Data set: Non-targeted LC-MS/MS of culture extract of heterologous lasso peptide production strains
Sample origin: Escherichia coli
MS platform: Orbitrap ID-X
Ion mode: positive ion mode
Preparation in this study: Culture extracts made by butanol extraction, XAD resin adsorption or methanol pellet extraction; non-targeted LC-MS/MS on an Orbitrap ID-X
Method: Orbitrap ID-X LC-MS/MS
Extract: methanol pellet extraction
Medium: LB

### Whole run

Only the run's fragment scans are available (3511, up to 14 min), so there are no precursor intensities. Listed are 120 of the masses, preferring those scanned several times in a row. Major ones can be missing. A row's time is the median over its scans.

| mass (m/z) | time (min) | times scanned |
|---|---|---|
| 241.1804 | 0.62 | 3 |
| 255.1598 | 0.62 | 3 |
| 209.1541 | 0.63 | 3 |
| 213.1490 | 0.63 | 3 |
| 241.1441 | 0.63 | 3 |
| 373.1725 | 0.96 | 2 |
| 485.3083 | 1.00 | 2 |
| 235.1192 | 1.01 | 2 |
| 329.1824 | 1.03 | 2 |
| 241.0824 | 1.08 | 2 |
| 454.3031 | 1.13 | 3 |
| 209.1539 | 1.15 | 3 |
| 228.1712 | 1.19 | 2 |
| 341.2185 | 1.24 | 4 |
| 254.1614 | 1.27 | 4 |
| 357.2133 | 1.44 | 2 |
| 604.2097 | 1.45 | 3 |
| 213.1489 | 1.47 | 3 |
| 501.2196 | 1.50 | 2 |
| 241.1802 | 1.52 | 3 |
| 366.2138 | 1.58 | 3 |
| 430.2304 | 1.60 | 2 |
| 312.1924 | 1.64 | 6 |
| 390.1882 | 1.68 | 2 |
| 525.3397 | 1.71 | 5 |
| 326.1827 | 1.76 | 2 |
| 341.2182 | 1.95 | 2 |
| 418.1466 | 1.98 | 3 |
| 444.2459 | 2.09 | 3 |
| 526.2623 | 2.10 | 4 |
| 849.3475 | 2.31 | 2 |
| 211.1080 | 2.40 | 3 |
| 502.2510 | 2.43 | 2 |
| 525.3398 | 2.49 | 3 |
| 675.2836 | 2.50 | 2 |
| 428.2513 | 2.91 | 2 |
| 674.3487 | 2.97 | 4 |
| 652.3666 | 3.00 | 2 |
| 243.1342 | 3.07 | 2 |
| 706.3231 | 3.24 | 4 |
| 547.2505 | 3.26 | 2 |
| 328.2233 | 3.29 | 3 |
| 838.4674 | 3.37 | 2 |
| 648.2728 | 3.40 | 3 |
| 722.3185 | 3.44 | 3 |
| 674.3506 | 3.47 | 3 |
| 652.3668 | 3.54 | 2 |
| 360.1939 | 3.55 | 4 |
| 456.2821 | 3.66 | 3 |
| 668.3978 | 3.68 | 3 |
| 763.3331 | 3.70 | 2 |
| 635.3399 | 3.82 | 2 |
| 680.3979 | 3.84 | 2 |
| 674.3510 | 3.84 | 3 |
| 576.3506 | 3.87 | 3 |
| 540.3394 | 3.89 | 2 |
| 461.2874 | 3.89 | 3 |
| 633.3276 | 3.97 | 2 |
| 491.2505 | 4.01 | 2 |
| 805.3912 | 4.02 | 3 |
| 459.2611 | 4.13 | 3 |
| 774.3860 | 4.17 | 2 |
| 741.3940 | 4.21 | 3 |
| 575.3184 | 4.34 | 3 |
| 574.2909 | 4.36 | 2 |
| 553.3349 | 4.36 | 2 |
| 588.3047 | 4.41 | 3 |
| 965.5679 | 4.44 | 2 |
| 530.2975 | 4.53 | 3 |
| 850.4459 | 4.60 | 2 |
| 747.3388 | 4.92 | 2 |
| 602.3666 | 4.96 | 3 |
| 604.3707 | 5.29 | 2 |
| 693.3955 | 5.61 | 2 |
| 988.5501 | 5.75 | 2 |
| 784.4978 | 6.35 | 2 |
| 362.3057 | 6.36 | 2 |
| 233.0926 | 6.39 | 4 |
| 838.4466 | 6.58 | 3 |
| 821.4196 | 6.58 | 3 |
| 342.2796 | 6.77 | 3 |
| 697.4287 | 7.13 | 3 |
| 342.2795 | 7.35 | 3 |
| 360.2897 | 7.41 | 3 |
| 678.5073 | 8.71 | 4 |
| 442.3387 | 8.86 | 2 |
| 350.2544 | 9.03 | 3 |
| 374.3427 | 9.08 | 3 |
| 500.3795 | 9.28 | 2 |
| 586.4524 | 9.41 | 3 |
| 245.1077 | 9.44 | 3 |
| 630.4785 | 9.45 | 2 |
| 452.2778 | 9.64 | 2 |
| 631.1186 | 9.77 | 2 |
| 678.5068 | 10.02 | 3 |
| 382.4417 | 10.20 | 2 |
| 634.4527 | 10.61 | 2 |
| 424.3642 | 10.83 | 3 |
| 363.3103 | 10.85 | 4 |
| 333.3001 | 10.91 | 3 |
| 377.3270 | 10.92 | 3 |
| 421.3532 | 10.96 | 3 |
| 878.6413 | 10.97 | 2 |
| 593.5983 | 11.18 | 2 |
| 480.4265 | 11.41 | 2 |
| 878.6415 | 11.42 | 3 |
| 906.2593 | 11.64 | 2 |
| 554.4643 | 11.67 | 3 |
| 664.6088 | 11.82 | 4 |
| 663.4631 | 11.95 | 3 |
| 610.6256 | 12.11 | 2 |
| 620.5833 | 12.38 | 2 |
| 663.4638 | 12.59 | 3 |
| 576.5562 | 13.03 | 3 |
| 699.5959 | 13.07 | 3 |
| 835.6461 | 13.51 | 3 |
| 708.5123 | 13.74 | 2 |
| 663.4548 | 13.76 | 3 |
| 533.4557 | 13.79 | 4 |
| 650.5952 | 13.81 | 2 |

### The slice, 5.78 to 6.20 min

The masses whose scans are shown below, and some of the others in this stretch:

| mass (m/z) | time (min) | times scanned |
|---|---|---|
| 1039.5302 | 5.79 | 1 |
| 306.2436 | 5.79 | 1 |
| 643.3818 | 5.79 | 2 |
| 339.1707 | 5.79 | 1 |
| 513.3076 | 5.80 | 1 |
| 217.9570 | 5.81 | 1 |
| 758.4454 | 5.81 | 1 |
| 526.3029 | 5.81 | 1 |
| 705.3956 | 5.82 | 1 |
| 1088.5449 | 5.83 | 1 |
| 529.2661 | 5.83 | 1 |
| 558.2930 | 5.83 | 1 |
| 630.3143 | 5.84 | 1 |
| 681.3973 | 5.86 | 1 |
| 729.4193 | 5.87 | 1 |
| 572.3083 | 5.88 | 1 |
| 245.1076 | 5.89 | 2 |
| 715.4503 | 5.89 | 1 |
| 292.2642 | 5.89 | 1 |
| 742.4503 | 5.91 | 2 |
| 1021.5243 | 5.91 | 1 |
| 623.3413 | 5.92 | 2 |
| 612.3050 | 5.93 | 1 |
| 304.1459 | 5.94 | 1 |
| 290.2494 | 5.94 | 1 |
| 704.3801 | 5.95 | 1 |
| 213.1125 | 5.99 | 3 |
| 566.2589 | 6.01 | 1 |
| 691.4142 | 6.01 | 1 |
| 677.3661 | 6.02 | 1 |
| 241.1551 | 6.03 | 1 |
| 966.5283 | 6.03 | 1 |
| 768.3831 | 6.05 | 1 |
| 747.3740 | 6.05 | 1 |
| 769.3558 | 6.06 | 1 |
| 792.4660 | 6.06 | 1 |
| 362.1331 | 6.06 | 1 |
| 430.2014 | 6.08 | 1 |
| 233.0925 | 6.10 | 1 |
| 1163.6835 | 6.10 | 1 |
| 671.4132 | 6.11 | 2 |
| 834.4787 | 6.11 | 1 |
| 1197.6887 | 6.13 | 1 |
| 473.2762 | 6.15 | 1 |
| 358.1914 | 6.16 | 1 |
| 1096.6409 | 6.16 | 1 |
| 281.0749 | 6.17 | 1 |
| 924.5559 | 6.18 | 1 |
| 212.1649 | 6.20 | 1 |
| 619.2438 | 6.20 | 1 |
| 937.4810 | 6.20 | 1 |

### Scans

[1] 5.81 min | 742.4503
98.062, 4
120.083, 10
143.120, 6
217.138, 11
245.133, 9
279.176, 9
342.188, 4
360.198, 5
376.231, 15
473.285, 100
C38H60N7O8+; most likely C38H59N7O8 as [M+H]+. No structure assigned. This scan alone may not settle the call. Confidence 0.74.
Peak formulas, by exact mass: m/z 245.133 C19H17+ | m/z 279.176 C9H23N6O4+ | m/z 360.198 C13H26N7O5+ | m/z 376.231 C14H30N7O5+
Ranked candidates for C38H59N7O8 [M+H]+: CCC(C)C(NC(=O)C1CCCN1C(=O)C(Cc1ccccc1)NC(=O)C1CCCN1C(=O)CN)C(=O)NC(CC(C)C)C(=O)NC(C(=O)O)C(C)C, p=0.14 | CCC(C)C(NC(=O)C(NC(=O)C1CCCN1C(=O)C(Cc1ccccc1)NC(=O)C1CCCN1C(=O)CN)C(C)CC)C(=O)NC(C(=O)O)C(C)C, p=0.14 | not listed, p=0.72

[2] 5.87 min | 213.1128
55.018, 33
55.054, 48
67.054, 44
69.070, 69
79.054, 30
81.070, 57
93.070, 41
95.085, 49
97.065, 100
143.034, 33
Ion formula C11H17O4+; adduct and structure open. Confidence 1.00.
Peak formulas, by exact mass: m/z 55.018 C3H3O+ | m/z 55.054 C4H7+ | m/z 67.054 C5H7+ | m/z 69.070 C5H9+ | m/z 79.054 C6H7+ | m/z 81.070 C6H9+ | m/z 93.070 C7H9+ | m/z 95.085 C7H11+ | m/z 97.065 C6H9O+ | m/z 143.034 C6H7O4+

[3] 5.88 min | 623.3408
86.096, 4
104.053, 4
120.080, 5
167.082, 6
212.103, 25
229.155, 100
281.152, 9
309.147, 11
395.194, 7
C29H47N6O9+; most likely C29H46N6O9 as [M+H]+. No structure assigned. Confidence 0.96.
Peak formulas, by exact mass: m/z 86.096 C5H12N+ | m/z 120.080 C8H10N+ | m/z 167.082 C8H11N2O2+ | m/z 212.103 C9H14N3O3+ | m/z 229.155 C11H21N2O3+ | m/z 309.147 C16H17N6O+

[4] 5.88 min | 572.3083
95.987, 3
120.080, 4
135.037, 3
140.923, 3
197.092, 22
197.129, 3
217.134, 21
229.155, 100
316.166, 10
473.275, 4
C29H42N5O7+; most likely C29H41N5O7 as [M+H]+. No structure assigned. Confidence 0.95.
Peak formulas, by exact mass: m/z 197.092 C9H13N2O3+ | m/z 217.134 C13H17N2O+ | m/z 229.155 C11H21N2O3+ | m/z 316.166 C17H22N3O3+ | m/z 473.275 C25H37N4O5+

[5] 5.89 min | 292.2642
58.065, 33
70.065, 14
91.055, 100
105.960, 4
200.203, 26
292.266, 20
C19H34NO+; most likely C19H34NO as [M]+. No structure assigned. Confidence 0.96.
Peak formulas, by exact mass: m/z 58.065 C3H8N+ | m/z 70.065 C4H8N+ | m/z 91.055 C7H7+ | m/z 292.266 C19H34NO+ precursor
Ranked candidates for C19H34NO [M]+: C[N+](C)(CCCCCCCCCCO)Cc1ccccc1 (in silico), p=0.22 | not listed, p=0.78

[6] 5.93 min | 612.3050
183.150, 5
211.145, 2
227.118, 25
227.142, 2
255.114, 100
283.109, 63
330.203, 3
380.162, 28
Formula candidates: C34H43N3NaO6+ 0.11.

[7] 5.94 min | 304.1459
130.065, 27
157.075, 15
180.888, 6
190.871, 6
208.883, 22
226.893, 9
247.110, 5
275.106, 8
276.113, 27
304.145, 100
Losses from the precursor: C2H4 to 276.113. By mass alone: 157.075 C10H9N2+, 130.065 C9H8N+. Often a marker: 130.065 (indole methylene); isomers are possible.

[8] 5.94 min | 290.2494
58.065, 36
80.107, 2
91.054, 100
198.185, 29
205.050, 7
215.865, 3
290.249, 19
C19H32NO+; most likely C19H32NO as [M]+. No structure assigned. Confidence 0.86.
Peak formulas, by exact mass: m/z 58.065 C3H8N+ | m/z 91.054 C7H7+ | m/z 198.185 C12H24NO+ | m/z 290.249 C19H32NO+ precursor
Ranked candidates for C19H32NO [M]+: CC(=O)CCCCCCCC[N+](C)(C)Cc1ccccc1 (in silico), p=0.23 | not listed, p=0.77

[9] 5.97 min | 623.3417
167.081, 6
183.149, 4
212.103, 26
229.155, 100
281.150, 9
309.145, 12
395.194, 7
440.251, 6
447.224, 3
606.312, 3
C29H47N6O9+; most likely C29H46N6O9 as [M+H]+. No structure assigned. Confidence 0.98.
Peak formulas, by exact mass: m/z 167.081 C8H11N2O2+ | m/z 183.149 C10H19N2O+ | m/z 212.103 C9H14N3O3+ | m/z 229.155 C11H21N2O3+

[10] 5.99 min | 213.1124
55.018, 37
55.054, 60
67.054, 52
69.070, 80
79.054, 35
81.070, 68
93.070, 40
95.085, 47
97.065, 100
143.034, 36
Ion formula C11H17O4+; adduct and structure open. Confidence 1.00.
Peak formulas, by exact mass: m/z 55.018 C3H3O+ | m/z 55.054 C4H7+ | m/z 67.054 C5H7+ | m/z 69.070 C5H9+ | m/z 79.054 C6H7+ | m/z 81.070 C6H9+ | m/z 93.070 C7H9+ | m/z 95.085 C7H11+ | m/z 97.065 C6H9O+ | m/z 143.034 C6H7O4+

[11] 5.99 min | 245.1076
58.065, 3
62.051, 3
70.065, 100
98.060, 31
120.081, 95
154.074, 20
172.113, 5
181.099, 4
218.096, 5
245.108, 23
Formula candidates: C9H17N4O2S+ 0.13. By mass alone: 120.081 C8H10N+, 98.060 C5H8NO+, 70.065 C4H8N+. Often a marker: 120.081 (phenylalanine immonium), 70.065 (proline immonium); isomers are possible.

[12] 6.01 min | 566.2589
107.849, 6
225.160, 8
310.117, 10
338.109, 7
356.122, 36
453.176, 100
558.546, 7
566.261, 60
C27H37N5NaO7+; most likely C27H37N5O7 as [M+Na]+. No structure assigned. Confidence 0.97.
Peak formulas, by exact mass: m/z 225.160 C12H21N2O2+ | m/z 310.117 C15H17N3NaO3+ | m/z 338.109 C13H16N5O6+ | m/z 356.122 C16H19N3NaO5+ | m/z 566.261 C27H37N5NaO7+ precursor

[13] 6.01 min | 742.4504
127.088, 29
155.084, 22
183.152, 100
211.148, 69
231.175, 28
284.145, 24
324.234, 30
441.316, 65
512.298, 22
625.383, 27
Ion formula C38H60N7O8+; adduct and structure open. Confidence 0.96. Class: Polypeptides.
Peak formulas, by exact mass: m/z 211.148 C16H19+ | m/z 231.175 C16H23O+ | m/z 284.145 C9H22N3O7+ | m/z 324.234 C11H30N7O4+

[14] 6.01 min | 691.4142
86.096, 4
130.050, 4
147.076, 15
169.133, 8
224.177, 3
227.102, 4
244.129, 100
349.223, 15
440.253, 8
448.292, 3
By mass alone: 169.133 C9H17N2O+, 147.076 C5H11N2O3+.

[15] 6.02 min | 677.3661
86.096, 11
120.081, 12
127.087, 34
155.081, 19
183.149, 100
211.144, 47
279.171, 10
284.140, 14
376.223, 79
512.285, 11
C36H49N6O7+; most likely C36H48N6O7 as [M+H]+. No structure assigned. Confidence 0.99. Class: Polypeptides.
Peak formulas, by exact mass: m/z 86.096 C5H12N+ | m/z 120.081 C8H10N+ | m/z 127.087 C6H11N2O+ | m/z 155.081 C7H11N2O2+ | m/z 183.149 C10H19N2O+ | m/z 211.144 C11H19N2O2+ | m/z 279.171 C15H23N2O3+ | m/z 284.140 C16H18N3O2+ | m/z 376.223 C20H30N3O4+ | m/z 512.285 C27H38N5O5+

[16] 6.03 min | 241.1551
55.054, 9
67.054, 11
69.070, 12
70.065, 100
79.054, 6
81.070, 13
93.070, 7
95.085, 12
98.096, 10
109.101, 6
C12H21N2O3+; most likely C12H20N2O3 as [M+H]+. No structure assigned. Confidence 0.90.
Peak formulas, by exact mass: m/z 55.054 C4H7+ | m/z 67.054 C5H7+ | m/z 69.070 C5H9+ | m/z 70.065 C4H8N+ | m/z 79.054 C6H7+ | m/z 81.070 C6H9+ | m/z 93.070 C7H9+ | m/z 95.085 C7H11+ | m/z 98.096 C6H12N+ | m/z 109.101 C8H13+

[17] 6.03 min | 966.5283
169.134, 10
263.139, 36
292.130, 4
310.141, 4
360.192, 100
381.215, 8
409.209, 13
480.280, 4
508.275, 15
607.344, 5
C48H72N9O12+; most likely C48H71N9O12 as [M+H]+. No structure assigned. Confidence 0.72.
Peak formulas, by exact mass: m/z 169.134 C9H17N2O+ | m/z 263.139 C14H19N2O3+

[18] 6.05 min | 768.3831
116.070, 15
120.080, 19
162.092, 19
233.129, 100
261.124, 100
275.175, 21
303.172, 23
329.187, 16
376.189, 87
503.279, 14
By mass alone: 120.080 C8H10N+, 116.070 C5H10NO2+. Often a marker: 120.080 (phenylalanine immonium); isomers are possible.

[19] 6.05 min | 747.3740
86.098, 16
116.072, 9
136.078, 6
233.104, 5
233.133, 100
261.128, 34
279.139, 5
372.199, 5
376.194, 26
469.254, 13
C39H51N6O9+; most likely C39H50N6O9 as [M+H]+. No structure assigned. Confidence 0.98. Class: Polypeptides.
Peak formulas, by exact mass: m/z 233.133 C18H17+ | m/z 261.128 C19H17O+
Ranked candidates for C39H50N6O9 [M+H]+: CC(C)CC(NC(=O)C(Cc1ccccc1)NC(=O)C1CCC(=O)N1)C(=O)N1CCCC1C(=O)NC(Cc1ccc(O)cc1)C(=O)N1CCCC1C(=O)O (in silico), p=0.18 | not listed, p=0.82

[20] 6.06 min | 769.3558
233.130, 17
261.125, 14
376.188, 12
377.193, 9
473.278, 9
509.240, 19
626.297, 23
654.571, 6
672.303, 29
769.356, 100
Comes out with scan 19, and together they fit one molecule, C39H50N6O9, as [M+H]+ there and [M+Na]+ here. That would make the ion C39H50N6NaO9+.
Peak formulas, by exact mass: m/z 261.125 C17H18NaO+ | m/z 376.188 C22H27NNaO3+ | m/z 769.356 C39H50N6NaO9+ precursor

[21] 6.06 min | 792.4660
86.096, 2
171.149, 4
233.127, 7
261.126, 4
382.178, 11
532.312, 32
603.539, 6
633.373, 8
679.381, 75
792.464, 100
C40H63N7NaO8+; most likely C40H63N7O8 as [M+Na]+. No structure assigned. Confidence 0.97. Class: Polypeptides.
Peak formulas, by exact mass: m/z 171.149 C9H19N2O+ | m/z 633.373 C33H50N6NaO5+ | m/z 792.464 C40H63N7NaO8+ precursor

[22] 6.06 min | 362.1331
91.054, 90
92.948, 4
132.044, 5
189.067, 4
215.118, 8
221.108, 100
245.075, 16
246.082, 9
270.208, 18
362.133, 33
Tentative composition C21H20N3OS+. Confidence 0.52.
Peak formulas, by exact mass: m/z 91.054 C7H7+ | m/z 132.044 C8H6NO+ | m/z 215.118 C13H15N2O+ | m/z 221.108 C15H13N2+ | m/z 362.133 C21H20N3OS+ precursor

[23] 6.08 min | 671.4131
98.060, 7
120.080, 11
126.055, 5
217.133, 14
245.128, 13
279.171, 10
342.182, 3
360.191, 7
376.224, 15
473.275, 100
C35H55N6O7+; most likely C35H54N6O7 as [M+H]+. No structure assigned. Confidence 1.00. Class: Polypeptides.
Peak formulas, by exact mass: m/z 98.060 C5H8NO+ | m/z 120.080 C8H10N+ | m/z 126.055 C6H8NO2+ | m/z 217.133 C13H17N2O+ | m/z 245.128 C14H17N2O2+ | m/z 279.171 C15H23N2O3+ | m/z 360.191 C19H26N3O4+ | m/z 376.224 C20H30N3O4+ | m/z 473.275 C25H37N4O5+
Ranked candidates for C35H54N6O7 [M+H]+: CC(C)CC(NC(=O)C(Cc1ccccc1)NC(=O)C1CCCN1C(=O)C1CCCN1C(=O)C(NC(=O)C(N)C(C)C)C(C)C)C(=O)O, p=0.47 | CCC(C)C(NC(=O)C(Cc1ccccc1)NC(=O)C1CCCN1C(=O)C1CCCN1C(=O)C(NC(=O)C(N)C(C)C)C(C)C)C(=O)O (in silico), p=0.03 | not listed, p=0.50

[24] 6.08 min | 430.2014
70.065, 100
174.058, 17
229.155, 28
C19H32N3O6S+; most likely C19H31N3O6S as [M+H]+. No structure assigned. Confidence 0.97.
Peak formulas, by exact mass: m/z 70.065 C4H8N+ | m/z 174.058 C7H12NO2S+ | m/z 229.155 C11H21N2O3+

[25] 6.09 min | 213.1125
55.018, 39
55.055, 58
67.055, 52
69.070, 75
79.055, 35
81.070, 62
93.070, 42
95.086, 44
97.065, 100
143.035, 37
Ion formula C11H17O4+; adduct and structure open. Confidence 1.00.
Peak formulas, by exact mass: m/z 55.018 C3H3O+ | m/z 55.055 C4H7+ | m/z 67.055 C5H7+ | m/z 69.070 C5H9+ | m/z 79.055 C6H7+ | m/z 81.070 C6H9+ | m/z 93.070 C7H9+ | m/z 95.086 C7H11+ | m/z 97.065 C6H9O+

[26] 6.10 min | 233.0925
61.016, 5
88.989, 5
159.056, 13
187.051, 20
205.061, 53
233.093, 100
[M+H]+ of C12H12N2O3; best candidate, uncertain: nalidixic acid, CCn1cc(C(=O)O)c(=O)c2ccc(C)nc21. Confidence 0.65.
Peak formulas, by exact mass: m/z 159.056 C9H7N2O+ | m/z 187.051 C10H7N2O2+ | m/z 205.061 C10H9N2O3+ | m/z 233.093 C12H13N2O3+ precursor
Ranked candidates for C12H12N2O3 [M+H]+: nalidixic acid, CCn1cc(C(=O)O)c(=O)c2ccc(C)nc21, p=0.65 | not listed, p=0.35

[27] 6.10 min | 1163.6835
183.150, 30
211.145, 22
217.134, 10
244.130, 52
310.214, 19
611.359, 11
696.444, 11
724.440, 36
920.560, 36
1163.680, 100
Unknown.

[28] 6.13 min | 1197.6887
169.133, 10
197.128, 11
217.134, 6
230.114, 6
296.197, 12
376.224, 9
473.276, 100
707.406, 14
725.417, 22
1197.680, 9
Tentative composition C58H93N12O15+. Confidence 0.59.
Peak formulas, by exact mass: m/z 169.133 C9H17N2O+ | m/z 197.128 C10H17N2O2+ | m/z 217.134 C13H17N2O+ | m/z 230.114 C9H16N3O4+ | m/z 296.197 C15H26N3O3+ | m/z 1197.680 C58H93N12O15+ precursor

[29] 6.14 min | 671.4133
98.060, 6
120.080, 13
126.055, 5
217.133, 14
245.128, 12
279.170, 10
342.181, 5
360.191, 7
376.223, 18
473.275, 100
C35H55N6O7+; most likely C35H54N6O7 as [M+H]+. No structure assigned. Confidence 0.97.
Peak formulas, by exact mass: m/z 98.060 C5H8NO+ | m/z 120.080 C8H10N+ | m/z 126.055 C6H8NO2+ | m/z 217.133 C13H17N2O+ | m/z 245.128 C14H17N2O2+ | m/z 279.170 C15H23N2O3+ | m/z 342.181 C19H24N3O3+ | m/z 360.191 C19H26N3O4+ | m/z 376.223 C20H30N3O4+ | m/z 473.275 C25H37N4O5+
Ranked candidates for C35H54N6O7 [M+H]+: CC(C)CC(NC(=O)C(Cc1ccccc1)NC(=O)C1CCCN1C(=O)C1CCCN1C(=O)C(NC(=O)C(N)C(C)C)C(C)C)C(=O)O, p=0.57 | CCC(C)C(NC(=O)C(Cc1ccccc1)NC(=O)C1CCCN1C(=O)C1CCCN1C(=O)C(NC(=O)C(N)C(C)C)C(C)C)C(=O)O (in silico), p=0.05 | not listed, p=0.38

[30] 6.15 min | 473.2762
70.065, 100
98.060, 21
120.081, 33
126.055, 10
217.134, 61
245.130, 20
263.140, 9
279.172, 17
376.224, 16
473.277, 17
C25H37N4O5+; most likely C25H36N4O5 as [M+H]+. No structure assigned. Confidence 1.00.
Peak formulas, by exact mass: m/z 70.065 C4H8N+ | m/z 98.060 C5H8NO+ | m/z 120.081 C8H10N+ | m/z 126.055 C6H8NO2+ | m/z 217.134 C13H17N2O+ | m/z 263.140 C14H19N2O3+ | m/z 279.172 C18H21N3+• | m/z 376.224 C20H30N3O4+ | m/z 473.277 C25H37N4O5+ precursor
Ranked candidates for C25H36N4O5 [M+H]+: CC(C)CC(NC(=O)C(Cc1ccccc1)NC(=O)C1CCCN1C(=O)C1CCCN1)C(=O)O (in silico), p=0.16 | CCC(C)C(NC(=O)C(Cc1ccccc1)NC(=O)C1CCCN1C(=O)C1CCCN1)C(=O)O (in silico), p=0.07 | not listed, p=0.77

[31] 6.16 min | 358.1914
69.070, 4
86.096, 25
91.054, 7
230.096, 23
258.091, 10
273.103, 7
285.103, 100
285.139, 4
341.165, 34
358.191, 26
Tentative composition C23H24N3O+. Confidence 0.73.
Peak formulas, by exact mass: m/z 86.096 C5H12N+ | m/z 91.054 C7H7+ | m/z 230.096 C17H12N+ | m/z 258.091 C18H12NO+ | m/z 273.103 C18H13N2O+ | m/z 285.103 C19H13N2O+ | m/z 285.139 C20H17N2+ | m/z 341.165 C23H21N2O+ | m/z 358.191 C23H24N3O+ precursor

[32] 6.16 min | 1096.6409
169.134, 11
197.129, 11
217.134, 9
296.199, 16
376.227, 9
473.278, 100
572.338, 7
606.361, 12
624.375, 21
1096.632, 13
Tentative composition C54H86N11O13+. Confidence 0.57.
Peak formulas, by exact mass: m/z 169.134 C9H17N2O+ | m/z 197.129 C10H17N2O2+ | m/z 217.134 C13H17N2O+ | m/z 1096.632 C54H86N11O13+ precursor

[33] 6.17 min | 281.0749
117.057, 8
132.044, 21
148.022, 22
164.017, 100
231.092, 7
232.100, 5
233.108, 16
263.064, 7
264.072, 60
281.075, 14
C16H13N2OS+; most likely C16H12N2OS as [M+H]+. No structure assigned. Confidence 0.97.
Peak formulas, by exact mass: m/z 132.044 C8H6NO+ | m/z 148.022 C8H6NS+ | m/z 164.017 C8H6NOS+ | m/z 231.092 C16H11N2+ | m/z 233.108 C16H13N2+ | m/z 263.064 C16H11N2S+ | m/z 264.072 C16H12N2S+• | m/z 281.075 C16H13N2OS+ precursor
Ranked candidates for C16H12N2OS [M+H]+: 3-(1H-indol-3-ylsulfinyl)-1H-indole, O=S(c1c[nH]c2ccccc12)c1c[nH]c2ccccc12, p=0.34 | 2-(1H-indol-2-ylsulfinyl)-1H-indole, O=S(c1cc2ccccc2[nH]1)c1cc2ccccc2[nH]1, p=0.10 | not listed, p=0.56

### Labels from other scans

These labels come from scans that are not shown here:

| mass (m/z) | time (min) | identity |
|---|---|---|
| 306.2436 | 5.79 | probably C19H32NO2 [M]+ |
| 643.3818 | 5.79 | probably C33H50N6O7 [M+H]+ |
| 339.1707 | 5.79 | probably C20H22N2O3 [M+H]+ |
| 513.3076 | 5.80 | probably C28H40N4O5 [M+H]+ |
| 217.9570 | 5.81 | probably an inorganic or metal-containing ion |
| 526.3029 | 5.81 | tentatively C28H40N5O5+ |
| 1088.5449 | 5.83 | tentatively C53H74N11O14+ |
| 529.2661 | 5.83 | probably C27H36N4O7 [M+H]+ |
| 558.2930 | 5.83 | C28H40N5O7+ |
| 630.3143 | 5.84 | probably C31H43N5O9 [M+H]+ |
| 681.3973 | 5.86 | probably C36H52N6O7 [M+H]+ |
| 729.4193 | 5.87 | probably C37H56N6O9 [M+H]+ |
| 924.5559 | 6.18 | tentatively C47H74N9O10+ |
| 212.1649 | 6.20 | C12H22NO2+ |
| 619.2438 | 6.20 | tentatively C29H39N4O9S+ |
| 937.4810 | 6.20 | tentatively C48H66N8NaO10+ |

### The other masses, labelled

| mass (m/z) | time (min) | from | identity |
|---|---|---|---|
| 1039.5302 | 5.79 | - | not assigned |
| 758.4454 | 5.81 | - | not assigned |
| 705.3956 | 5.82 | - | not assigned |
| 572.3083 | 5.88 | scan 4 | probably C29H41N5O7 [M+H]+ |
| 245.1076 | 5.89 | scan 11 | not assigned |
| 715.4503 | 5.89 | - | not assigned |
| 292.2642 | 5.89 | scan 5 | probably C19H34NO [M]+ |
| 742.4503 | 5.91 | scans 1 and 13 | probably C38H59N7O8 [M+H]+ |
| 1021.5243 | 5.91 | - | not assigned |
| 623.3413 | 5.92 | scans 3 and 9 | probably C29H46N6O9 [M+H]+ |
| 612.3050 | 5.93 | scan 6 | not assigned |
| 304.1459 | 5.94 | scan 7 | not assigned |
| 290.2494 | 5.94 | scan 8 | probably C19H32NO [M]+ |
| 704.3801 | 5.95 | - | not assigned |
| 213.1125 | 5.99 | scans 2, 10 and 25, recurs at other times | C11H17O4+ (perhaps background, or a peak's tail) |
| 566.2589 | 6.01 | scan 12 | probably C27H37N5O7 [M+Na]+ |
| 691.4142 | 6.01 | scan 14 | not assigned |
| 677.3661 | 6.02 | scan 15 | probably C36H48N6O7 [M+H]+ |
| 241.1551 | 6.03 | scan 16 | probably C12H20N2O3 [M+H]+ |
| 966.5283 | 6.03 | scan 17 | probably C48H71N9O12 [M+H]+ |
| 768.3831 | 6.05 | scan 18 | not assigned |
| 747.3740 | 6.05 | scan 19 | probably C39H50N6O9 [M+H]+ |
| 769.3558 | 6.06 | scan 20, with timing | probably [M+Na]+ of the molecule that gives 747.3740 (C39H50N6O9) |
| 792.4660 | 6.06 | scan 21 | probably C40H63N7O8 [M+Na]+ |
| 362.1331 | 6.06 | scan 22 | tentatively C21H20N3OS+ |
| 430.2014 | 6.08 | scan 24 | probably C19H31N3O6S [M+H]+ |
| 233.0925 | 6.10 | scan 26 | tentatively nalidixic acid, C12H12N2O3 [M+H]+ |
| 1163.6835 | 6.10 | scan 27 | not assigned |
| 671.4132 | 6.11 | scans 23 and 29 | probably C35H54N6O7 [M+H]+ |
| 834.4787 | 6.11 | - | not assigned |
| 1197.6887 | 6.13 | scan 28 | tentatively C58H93N12O15+ |
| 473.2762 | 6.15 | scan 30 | probably C25H36N4O5 [M+H]+ |
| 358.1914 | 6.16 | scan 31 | tentatively C23H24N3O+ |
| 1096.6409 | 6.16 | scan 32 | tentatively C54H86N11O13+ |
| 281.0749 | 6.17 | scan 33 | probably C16H12N2OS [M+H]+ |

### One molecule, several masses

- At 6.05 min, 2 masses probably come from one molecule, C39H50N6O9: 747.3740 [M+H]+ and 769.3558 [M+Na]+.